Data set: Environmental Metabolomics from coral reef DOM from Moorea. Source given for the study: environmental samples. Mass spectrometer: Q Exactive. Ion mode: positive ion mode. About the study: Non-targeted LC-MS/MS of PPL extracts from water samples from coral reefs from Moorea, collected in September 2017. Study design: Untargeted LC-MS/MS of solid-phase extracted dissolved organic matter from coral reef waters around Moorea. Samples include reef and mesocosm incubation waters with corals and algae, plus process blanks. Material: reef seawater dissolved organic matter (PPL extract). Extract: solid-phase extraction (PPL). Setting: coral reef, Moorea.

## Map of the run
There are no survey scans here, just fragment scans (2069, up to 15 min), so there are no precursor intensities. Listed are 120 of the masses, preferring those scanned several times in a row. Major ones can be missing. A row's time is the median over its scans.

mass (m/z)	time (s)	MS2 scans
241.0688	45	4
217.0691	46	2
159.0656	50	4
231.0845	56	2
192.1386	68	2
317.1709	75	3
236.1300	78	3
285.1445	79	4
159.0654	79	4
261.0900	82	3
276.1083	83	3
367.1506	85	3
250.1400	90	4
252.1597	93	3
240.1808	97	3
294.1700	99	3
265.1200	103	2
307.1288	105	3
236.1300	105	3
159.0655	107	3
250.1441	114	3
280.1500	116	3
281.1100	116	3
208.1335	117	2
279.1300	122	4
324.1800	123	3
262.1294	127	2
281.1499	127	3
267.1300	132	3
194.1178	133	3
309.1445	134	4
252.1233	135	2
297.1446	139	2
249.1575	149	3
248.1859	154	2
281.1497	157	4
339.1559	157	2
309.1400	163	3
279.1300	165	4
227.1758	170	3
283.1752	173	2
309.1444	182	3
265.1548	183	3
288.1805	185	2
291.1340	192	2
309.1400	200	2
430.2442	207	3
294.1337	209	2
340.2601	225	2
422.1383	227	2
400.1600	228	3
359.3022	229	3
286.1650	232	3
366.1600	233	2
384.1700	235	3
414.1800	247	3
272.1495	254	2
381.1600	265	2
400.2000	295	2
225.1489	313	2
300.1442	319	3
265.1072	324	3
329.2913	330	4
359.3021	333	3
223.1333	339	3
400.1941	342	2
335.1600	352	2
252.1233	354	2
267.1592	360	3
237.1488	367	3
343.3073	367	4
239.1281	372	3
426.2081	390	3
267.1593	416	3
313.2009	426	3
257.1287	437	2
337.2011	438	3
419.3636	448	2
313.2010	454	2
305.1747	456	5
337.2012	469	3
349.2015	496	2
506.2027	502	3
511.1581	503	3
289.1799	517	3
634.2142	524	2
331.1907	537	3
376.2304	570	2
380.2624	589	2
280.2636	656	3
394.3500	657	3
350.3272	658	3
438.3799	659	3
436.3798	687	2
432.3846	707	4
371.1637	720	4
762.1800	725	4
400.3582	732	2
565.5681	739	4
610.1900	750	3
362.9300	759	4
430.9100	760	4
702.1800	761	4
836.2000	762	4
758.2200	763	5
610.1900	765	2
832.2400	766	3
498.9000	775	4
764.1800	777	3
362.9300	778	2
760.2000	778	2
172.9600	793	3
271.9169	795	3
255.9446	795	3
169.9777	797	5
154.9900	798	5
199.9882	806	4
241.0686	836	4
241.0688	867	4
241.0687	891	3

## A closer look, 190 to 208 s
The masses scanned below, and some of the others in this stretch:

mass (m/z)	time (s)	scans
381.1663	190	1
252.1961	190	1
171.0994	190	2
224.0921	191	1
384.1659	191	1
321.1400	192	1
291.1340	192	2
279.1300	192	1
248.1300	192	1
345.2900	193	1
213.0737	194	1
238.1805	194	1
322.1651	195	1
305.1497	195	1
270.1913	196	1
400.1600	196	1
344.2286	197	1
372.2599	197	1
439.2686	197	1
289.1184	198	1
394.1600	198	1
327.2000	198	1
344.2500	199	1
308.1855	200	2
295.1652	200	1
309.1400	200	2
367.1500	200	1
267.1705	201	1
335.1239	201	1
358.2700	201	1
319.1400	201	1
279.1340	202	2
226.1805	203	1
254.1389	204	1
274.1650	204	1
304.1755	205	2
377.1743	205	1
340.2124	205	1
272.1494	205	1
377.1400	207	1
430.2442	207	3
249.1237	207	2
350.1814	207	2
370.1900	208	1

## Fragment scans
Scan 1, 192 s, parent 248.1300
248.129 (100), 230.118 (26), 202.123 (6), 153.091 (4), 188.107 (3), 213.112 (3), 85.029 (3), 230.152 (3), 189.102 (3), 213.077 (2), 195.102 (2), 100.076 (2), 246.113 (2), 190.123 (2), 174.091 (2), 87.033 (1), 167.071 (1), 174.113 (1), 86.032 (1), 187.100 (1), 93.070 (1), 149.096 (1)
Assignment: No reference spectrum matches. No formula scored well. Fragments with one fitting formula: 167.071 C9H11O3+, 153.091 C9H13O2+, 100.076 C5H10NO+, 85.029 C4H5O2+.

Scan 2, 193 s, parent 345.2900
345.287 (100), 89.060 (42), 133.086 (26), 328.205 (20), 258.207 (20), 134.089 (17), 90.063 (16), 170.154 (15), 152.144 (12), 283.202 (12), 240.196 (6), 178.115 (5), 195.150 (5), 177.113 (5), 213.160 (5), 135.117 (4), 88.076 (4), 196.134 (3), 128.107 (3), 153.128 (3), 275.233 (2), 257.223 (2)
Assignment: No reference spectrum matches. No formula scored well. Fragments with one fitting formula: 170.154 C10H20NO+, 153.128 C10H17O+, 152.144 C10H18N+, 135.117 C10H15+, 133.086 C6H13O3+, 128.107 C7H14NO+, 89.060 C4H9O2+, 88.076 C4H10NO+. Commonly read as 133.086 (polyethylene glycol unit), 89.060 (polyethylene glycol unit), though other structures fit.

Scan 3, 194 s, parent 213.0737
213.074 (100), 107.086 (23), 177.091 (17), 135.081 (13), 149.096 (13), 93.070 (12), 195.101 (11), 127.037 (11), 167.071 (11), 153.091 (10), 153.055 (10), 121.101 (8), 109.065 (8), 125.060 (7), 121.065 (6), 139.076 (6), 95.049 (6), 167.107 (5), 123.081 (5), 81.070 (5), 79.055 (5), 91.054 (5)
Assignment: Likely formula C8H14O5 ([M+Na]+, ion C8H14NaO5+).
Peaks: 213.074 C8H14NaO5+ (precursor); 153.055 C8H9O3+; 139.076 C8H11O2+; 127.037 C4H8NaO3+ (loss of C4H6O2); 125.060 C7H9O2+; 121.065 C8H9O+; 109.065 C7H9O+; 95.049 C6H7O+; 93.070 C7H9+; 91.054 C7H7+; 81.070 C6H9+ (loss of C2H5NaO5); 79.055 C6H7+

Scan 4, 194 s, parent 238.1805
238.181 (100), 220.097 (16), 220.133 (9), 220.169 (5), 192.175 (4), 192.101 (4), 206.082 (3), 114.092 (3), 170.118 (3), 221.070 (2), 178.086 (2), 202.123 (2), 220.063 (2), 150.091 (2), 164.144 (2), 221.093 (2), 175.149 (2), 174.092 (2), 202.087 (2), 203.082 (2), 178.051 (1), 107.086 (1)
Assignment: Best ion formula, uncertain: C14H24NO2+.

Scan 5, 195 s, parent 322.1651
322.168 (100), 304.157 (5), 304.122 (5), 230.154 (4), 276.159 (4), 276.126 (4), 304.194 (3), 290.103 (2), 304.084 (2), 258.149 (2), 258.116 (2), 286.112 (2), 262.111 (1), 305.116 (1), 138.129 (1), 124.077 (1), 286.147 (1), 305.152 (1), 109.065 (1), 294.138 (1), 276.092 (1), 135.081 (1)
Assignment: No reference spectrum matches. No formula scored well. Neutral losses: CH2O2 to 276.159, CH2O2 + H2O to 258.149. Fragments with one fitting formula: 135.081 C9H11O+, 109.065 C7H9O+.

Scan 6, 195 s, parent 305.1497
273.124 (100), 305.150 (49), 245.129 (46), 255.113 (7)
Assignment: Composition C16H21N2O4+; not identified further.
Peaks: 305.150 C16H21N2O4+ (precursor); 273.124 C15H17N2O3+ (loss of CH4O); 255.113 C15H15N2O2+; 245.129 C14H17N2O2+ (loss of C2H4O2)

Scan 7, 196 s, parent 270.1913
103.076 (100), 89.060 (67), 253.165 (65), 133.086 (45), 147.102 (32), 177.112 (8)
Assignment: [M+NH4]+ of C11H24O6: 2,5,8,11,14-Pentaoxahexadecan-16-ol, COCCOCCOCCOCCOCCO.
Peaks: 253.165 C11H25O6+ (loss of NH3); 177.112 C8H17O4+; 147.102 C7H15O3+ (piece *CCOCCOCCOC); 133.086 C6H13O3+; 103.076 C5H11O2+ (piece *CCOCCOC); 89.060 C4H9O2+
Chance of each structure for C11H24O6 [M+NH4]+: 2,5,8,11,14-Pentaoxahexadecan-16-ol, COCCOCCOCCOCCOCCO, p=0.95; none of these, p=0.05

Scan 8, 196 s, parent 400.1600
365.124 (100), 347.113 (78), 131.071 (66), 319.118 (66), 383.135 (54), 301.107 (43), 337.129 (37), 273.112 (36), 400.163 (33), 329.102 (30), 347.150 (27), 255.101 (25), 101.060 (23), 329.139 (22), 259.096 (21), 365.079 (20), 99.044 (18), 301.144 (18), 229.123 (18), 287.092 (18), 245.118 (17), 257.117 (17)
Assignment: Likely formula C18H22O9 ([M+NH4]+, ion C18H26NO9+).
Peaks: 400.163 C18H26NO9+ (precursor); 383.135 C18H23O9+ (loss of NH3); 365.124 C18H21O8+ (loss of H2O + NH3); 347.113 C18H19O7+ (loss of 2 H2O + NH3); 337.129 C17H21O7+ (loss of CH5NO2); 329.102 C18H17O6+; 319.118 C17H19O6+; 301.107 C17H17O5+; 287.092 C16H15O5+; 273.112 C16H17O4+; 259.096 C15H15O4+; 257.117 C16H17O3+; 255.101 C16H15O3+; 245.118 C15H17O3+ (loss of C3H9NO6); 229.123 C15H17O2+ (loss of C3H9NO7); 131.071 C6H11O3+; 101.060 C5H9O2+; 99.044 C5H7O2+

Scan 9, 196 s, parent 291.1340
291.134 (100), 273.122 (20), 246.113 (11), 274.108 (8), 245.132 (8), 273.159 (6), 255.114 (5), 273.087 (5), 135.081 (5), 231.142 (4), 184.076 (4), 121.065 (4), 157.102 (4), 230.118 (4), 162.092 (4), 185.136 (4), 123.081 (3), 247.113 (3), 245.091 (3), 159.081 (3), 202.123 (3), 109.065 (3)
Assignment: Composition C15H19N2O4+; not identified further. A better scan would help confirm this.
Peaks: 291.134 C15H19N2O4+ (precursor); 274.108 C15H16NO4+ (loss of NH3); 255.114 C15H15N2O2+ (loss of 2 H2O); 246.113 C14H16NO3+ (loss of CH3NO); 230.118 C14H16NO2+ (loss of CH3NO2); 202.123 C13H16NO+ (loss of C2H3NO3); 184.076 C12H10NO+ (loss of C3H9NO3); 162.092 C10H12NO+ (loss of C5H7NO3); 159.081 C11H11O+ (loss of C4H8N2O3); 157.102 C12H13+ (loss of C3H6N2O4); 135.081 C9H11O+ (loss of C6H8N2O3); 123.081 C8H11O+ (loss of C7H8N2O3); 121.065 C8H9O+ (loss of C7H10N2O3); 109.065 C7H9O+ (loss of C8H10N2O3)

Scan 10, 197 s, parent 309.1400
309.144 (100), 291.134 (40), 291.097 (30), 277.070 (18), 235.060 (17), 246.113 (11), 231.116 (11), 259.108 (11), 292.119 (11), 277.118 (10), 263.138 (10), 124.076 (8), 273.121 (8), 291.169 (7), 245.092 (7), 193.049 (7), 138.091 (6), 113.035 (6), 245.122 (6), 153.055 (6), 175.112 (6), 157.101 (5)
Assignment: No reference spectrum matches. No formula scored well. Fragments with one fitting formula: 157.101 C12H13+, 138.091 C8H12NO+, 124.076 C7H10NO+, 113.035 C4H5N2O2+.

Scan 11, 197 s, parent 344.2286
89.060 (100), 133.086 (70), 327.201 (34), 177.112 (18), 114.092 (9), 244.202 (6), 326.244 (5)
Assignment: [M+NH4]+ of C14H30O8: heptaethylene glycol, OCCOCCOCCOCCOCCOCCOCCO.
Peaks: 327.201 C14H31O8+ (loss of NH3); 177.112 C8H17O4+ (piece *CCOCCOCCOCCO); 133.086 C6H13O3+ (piece *CCOCCOCCO); 89.060 C4H9O2+ (piece *CCOCCO)
Chance of each structure for C14H30O8 [M+NH4]+: heptaethylene glycol, OCCOCCOCCOCCOCCOCCOCCO, p=0.95; none of these, p=0.05

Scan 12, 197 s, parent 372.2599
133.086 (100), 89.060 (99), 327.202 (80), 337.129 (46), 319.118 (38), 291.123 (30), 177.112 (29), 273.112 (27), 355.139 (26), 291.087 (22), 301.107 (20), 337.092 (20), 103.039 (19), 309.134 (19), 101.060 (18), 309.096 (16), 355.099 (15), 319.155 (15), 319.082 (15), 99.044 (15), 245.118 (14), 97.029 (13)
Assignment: Best ion formula, uncertain: C16H38NO8+. A better scan would help confirm this.

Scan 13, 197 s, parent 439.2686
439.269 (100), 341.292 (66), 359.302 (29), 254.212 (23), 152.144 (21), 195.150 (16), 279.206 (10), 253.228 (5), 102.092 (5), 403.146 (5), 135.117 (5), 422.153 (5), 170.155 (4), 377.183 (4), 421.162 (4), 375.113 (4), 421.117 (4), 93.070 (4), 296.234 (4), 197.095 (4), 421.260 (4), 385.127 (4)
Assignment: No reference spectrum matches. No formula scored well. Neutral losses: HPO3 to 359.302, H3PO4 to 341.292. Fragments with one fitting formula: 170.155 C10H20NO+, 152.144 C10H18N+, 135.117 C10H15+, 102.092 C5H12NO+, 93.070 C7H9+.

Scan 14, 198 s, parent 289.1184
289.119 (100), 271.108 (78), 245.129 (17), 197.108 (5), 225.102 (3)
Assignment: Composition C15H17N2O4+; not identified further.
Peaks: 289.119 C15H17N2O4+ (precursor); 271.108 C15H15N2O3+ (loss of H2O); 245.129 C14H17N2O2+ (loss of CO2); 225.102 C14H13N2O+ (loss of CH2O2 + H2O); 197.108 C13H13N2+ (loss of C2H4O4)

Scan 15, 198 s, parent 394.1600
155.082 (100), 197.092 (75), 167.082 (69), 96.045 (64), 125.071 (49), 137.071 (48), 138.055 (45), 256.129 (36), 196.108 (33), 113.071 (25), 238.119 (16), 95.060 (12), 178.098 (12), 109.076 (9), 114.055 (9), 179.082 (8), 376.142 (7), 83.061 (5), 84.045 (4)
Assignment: Best ion formula, uncertain: C18H24N3O7+.
Peaks: 256.129 C11H18N3O4+ (loss of C7H6O3); 238.119 C11H16N3O3+ (loss of C7H8O4); 197.092 C9H13N2O3+ (loss of C9H11NO4); 196.108 C9H14N3O2+ (loss of C9H10O5); 179.082 C9H11N2O2+; 178.098 C9H12N3O+; 167.082 C8H11N2O2+; 155.082 C7H11N2O2+; 138.055 C7H8NO2+; 137.071 C7H9N2O+; 125.071 C6H9N2O+; 114.055 C5H8NO2+; 113.071 C5H9N2O+; 109.076 C6H9N2+; 96.045 C5H6NO+; 95.060 C5H7N2+; 84.045 C4H6NO+; 83.061 C4H7N2+

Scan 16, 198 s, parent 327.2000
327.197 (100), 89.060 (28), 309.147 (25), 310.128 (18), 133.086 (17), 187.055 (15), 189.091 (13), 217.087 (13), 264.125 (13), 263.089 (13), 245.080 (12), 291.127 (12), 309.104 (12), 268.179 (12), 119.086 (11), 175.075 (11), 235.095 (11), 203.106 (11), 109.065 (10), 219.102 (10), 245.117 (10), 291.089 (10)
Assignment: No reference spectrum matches. No formula scored well. Fragments with one fitting formula: 133.086 C6H13O3+, 119.086 C9H11+, 109.065 C7H9O+, 89.060 C4H9O2+. Commonly read as 133.086 (polyethylene glycol unit), 89.060 (polyethylene glycol unit), though other structures fit.

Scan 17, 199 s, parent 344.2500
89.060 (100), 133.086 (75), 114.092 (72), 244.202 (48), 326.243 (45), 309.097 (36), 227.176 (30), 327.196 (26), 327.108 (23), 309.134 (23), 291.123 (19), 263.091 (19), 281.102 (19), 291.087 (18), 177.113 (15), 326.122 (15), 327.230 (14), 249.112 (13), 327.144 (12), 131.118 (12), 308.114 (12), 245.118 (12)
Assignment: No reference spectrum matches. No formula scored well. Fragments with one fitting formula: 133.086 C6H13O3+, 131.118 C6H15N2O+, 114.092 C6H12NO+, 89.060 C4H9O2+. Commonly read as 133.086 (polyethylene glycol unit), 89.060 (polyethylene glycol unit), though other structures fit.

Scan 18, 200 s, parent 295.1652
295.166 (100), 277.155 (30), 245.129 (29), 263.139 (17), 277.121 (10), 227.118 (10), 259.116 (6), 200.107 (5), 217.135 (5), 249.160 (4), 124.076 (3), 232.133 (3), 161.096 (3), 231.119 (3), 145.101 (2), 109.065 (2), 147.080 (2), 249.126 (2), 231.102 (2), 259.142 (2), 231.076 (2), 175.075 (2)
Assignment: Best ion formula, uncertain: C15H23N2O4+.
Peaks: 295.166 C15H23N2O4+ (precursor); 277.155 C15H21N2O3+ (loss of H2O); 263.139 C14H19N2O3+ (loss of CH4O); 249.160 C14H21N2O2+ (loss of CH2O2); 245.129 C14H17N2O2+; 232.133 C14H18NO2+ (loss of CH5NO2); 231.102 C14H15O3+; 227.118 C14H15N2O+; 200.107 C13H14NO+; 175.075 C11H11O2+ (loss of C4H12N2O2); 161.096 C11H13O+ (loss of C4H10N2O3); 147.080 C10H11O+ (loss of C5H12N2O3); 145.101 C11H13+ (loss of C4H10N2O4); 124.076 C7H10NO+ (loss of C8H13NO3); 109.065 C7H9O+ (loss of C8H14N2O3)

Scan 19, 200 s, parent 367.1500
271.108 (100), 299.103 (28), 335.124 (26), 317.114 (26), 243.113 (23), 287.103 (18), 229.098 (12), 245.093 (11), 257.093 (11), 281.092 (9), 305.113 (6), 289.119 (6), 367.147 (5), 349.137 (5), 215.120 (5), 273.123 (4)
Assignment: Likely formula C17H22N2O7 ([M+H]+, ion C17H23N2O7+).
Peaks: 367.147 C17H23N2O7+ (precursor); 335.124 C16H19N2O6+ (loss of CH4O); 317.114 C16H17N2O5+; 305.113 C15H17N2O5+ (loss of C2H6O2); 299.103 C16H15N2O4+; 289.119 C15H17N2O4+ (loss of C2H6O3); 287.103 C15H15N2O4+; 281.092 C16H13N2O3+; 273.123 C15H17N2O3+ (loss of C2H6O4); 271.108 C15H15N2O3+; 257.093 C14H13N2O3+; 245.093 C13H13N2O3+ (loss of C4H10O4); 243.113 C14H15N2O2+ (loss of C3H8O5); 229.098 C13H13N2O2+ (loss of C4H10O5)

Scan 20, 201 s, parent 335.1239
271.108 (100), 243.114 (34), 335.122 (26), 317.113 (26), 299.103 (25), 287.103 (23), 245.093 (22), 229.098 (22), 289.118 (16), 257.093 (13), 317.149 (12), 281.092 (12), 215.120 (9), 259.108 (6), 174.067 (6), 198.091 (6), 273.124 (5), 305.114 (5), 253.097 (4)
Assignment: Composition C16H19N2O6+; not identified further.
Peaks: 335.122 C16H19N2O6+ (precursor); 317.113 C16H17N2O5+ (loss of H2O); 305.114 C15H17N2O5+ (loss of CH2O); 299.103 C16H15N2O4+ (loss of 2 H2O); 289.118 C15H17N2O4+ (loss of CH2O2); 287.103 C15H15N2O4+ (loss of CH4O2); 281.092 C16H13N2O3+ (loss of 3 H2O); 273.124 C15H17N2O3+ (loss of CH2O3); 271.108 C15H15N2O3+ (loss of CH2O2 + H2O); 259.108 C14H15N2O3+ (loss of C2H4O3); 257.093 C14H13N2O3+ (loss of C2H6O3); 253.097 C15H13N2O2+; 245.093 C13H13N2O3+ (loss of C3H6O3); 243.114 C14H15N2O2+ (loss of C2H4O4); 229.098 C13H13N2O2+ (loss of C3H6O4); 198.091 C13H12NO+ (loss of C3H7NO5)

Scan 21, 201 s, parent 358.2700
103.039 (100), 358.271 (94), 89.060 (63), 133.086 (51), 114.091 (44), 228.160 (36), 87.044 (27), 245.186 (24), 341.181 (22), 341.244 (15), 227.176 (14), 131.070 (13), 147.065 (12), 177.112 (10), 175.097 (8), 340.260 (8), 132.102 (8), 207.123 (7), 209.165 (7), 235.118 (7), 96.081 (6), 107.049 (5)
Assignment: Tentatively 6-[6-(6-aminohexanoylamino)hexanoylamino]hexanoic acid, NCCCCCC(=O)NCCCCCC(=O)NCCCCCC(=O)O (C18H35N3O4, [M+H]+).
Peaks: 358.271 C18H36N3O4+ (precursor); 341.244 C18H33N2O4+ (loss of NH3); 340.260 C18H34N3O3+ (loss of H2O); 245.186 C12H25N2O3+ (loss of C6H11NO); 228.160 C12H22NO3+ (loss of C6H14N2O); 227.176 C12H23N2O2+ (loss of C6H13NO2); 209.165 C12H21N2O+ (loss of C6H15NO3); 175.097 C8H15O4+ (loss of C10H21N3); 147.065 C6H11O4+; 132.102 C6H14NO2+; 131.070 C6H11O3+; 114.091 C6H12NO+; 107.049 C7H7O+; 103.039 C4H7O3+; 96.081 C6H10N+; 87.044 C4H7O2+
Chance of each structure for C18H35N3O4 [M+H]+: 6-[6-(6-aminohexanoylamino)hexanoylamino]hexanoic acid, NCCCCCC(=O)NCCCCCC(=O)NCCCCCC(=O)O, p=0.51; none of these, p=0.49

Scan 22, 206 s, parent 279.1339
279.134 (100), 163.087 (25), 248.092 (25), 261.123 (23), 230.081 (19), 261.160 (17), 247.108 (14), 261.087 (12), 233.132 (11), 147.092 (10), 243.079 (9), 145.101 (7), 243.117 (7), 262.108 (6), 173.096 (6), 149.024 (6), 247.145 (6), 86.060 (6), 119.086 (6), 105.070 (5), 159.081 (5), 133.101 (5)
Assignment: Composition C14H19N2O4+; not identified further.
Peaks: 279.134 C14H19N2O4+ (precursor); 262.108 C14H16NO4+ (loss of NH3); 261.123 C14H17N2O3+ (loss of H2O); 248.092 C13H14NO4+ (loss of CH5N); 247.108 C13H15N2O3+ (loss of CH4O); 230.081 C13H12NO3+; 173.096 C12H13O+ (loss of C2H6N2O3); 163.087 C9H11N2O+ (loss of C5H8O3); 159.081 C11H11O+ (loss of C3H8N2O3); 149.024 C8H5O3+ (loss of C6H14N2O); 147.092 C9H11N2+ (loss of C5H8O4); 145.101 C11H13+ (loss of C3H6N2O4); 133.101 C10H13+ (loss of C4H6N2O4); 119.086 C9H11+ (loss of C5H8N2O4); 105.070 C8H9+ (loss of C6H10N2O4); 86.060 C4H8NO+ (loss of C10H11NO3)

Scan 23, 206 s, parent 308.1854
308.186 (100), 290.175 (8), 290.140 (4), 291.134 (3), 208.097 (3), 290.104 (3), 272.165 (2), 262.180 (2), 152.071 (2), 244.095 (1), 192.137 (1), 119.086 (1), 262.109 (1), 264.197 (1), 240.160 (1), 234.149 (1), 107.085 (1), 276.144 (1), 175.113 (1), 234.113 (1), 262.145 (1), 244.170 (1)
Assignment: Best ion formula, uncertain: C17H26NO4+. A better scan would help confirm this.
Peaks: 308.186 C17H26NO4+ (precursor); 290.175 C17H24NO3+ (loss of H2O); 272.165 C17H22NO2+ (loss of 2 H2O); 264.197 C16H26NO2+ (loss of CO2); 262.180 C16H24NO2+ (loss of CH2O2); 244.170 C16H22NO+ (loss of CH2O2 + H2O); 240.160 C13H22NO3+ (loss of C4H4O); 234.149 C14H20NO2+ (loss of C3H6O2); 234.113 C13H16NO3+ (loss of C4H10O); 208.097 C11H14NO3+ (loss of C6H12O); 175.113 C12H15O+ (loss of C5H11NO3); 152.071 C8H10NO2+ (loss of C9H16O2); 119.086 C9H11+ (loss of C8H15NO4); 107.085 C8H11+

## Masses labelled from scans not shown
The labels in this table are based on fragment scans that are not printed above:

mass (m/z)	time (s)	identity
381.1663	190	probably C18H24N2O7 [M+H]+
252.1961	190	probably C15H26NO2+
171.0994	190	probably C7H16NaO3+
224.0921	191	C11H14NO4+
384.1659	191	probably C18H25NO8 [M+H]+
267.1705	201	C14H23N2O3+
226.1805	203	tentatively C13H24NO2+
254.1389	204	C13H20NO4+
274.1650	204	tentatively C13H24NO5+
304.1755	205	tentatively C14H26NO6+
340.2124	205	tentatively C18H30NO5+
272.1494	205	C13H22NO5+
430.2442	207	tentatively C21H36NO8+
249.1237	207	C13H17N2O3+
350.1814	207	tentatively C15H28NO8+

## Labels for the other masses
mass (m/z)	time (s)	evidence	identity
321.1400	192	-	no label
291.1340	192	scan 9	probably C15H19N2O4+
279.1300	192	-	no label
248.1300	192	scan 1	no label
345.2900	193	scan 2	no label
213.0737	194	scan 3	probably C8H14O5 [M+Na]+
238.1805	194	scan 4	tentatively C14H24NO2+
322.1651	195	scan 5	no label
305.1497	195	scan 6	C16H21N2O4+
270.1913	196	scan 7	2,5,8,11,14-Pentaoxahexadecan-16-ol, C11H24O6 [M+NH4]+, usually a lab contaminant
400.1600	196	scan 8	probably C18H22O9 [M+NH4]+
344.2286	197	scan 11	heptaethylene glycol, C14H30O8 [M+NH4]+, usually a lab contaminant
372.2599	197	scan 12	tentatively C16H38NO8+, in a PEG-type series, so probably a contaminant
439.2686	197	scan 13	no label
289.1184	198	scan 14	C15H17N2O4+
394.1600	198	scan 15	tentatively C18H24N3O7+
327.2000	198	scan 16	no label
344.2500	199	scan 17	no label
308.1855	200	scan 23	tentatively C17H26NO4+
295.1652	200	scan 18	tentatively C15H23N2O4+
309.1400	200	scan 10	no label
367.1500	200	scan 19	probably C17H22N2O7 [M+H]+
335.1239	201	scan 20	C16H19N2O6+
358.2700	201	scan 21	tentatively 6-[6-(6-aminohexanoylamino)hexanoylamino]hexanoic acid, C18H35N3O4 [M+H]+, usually a lab contaminant
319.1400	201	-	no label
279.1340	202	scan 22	C14H19N2O4+
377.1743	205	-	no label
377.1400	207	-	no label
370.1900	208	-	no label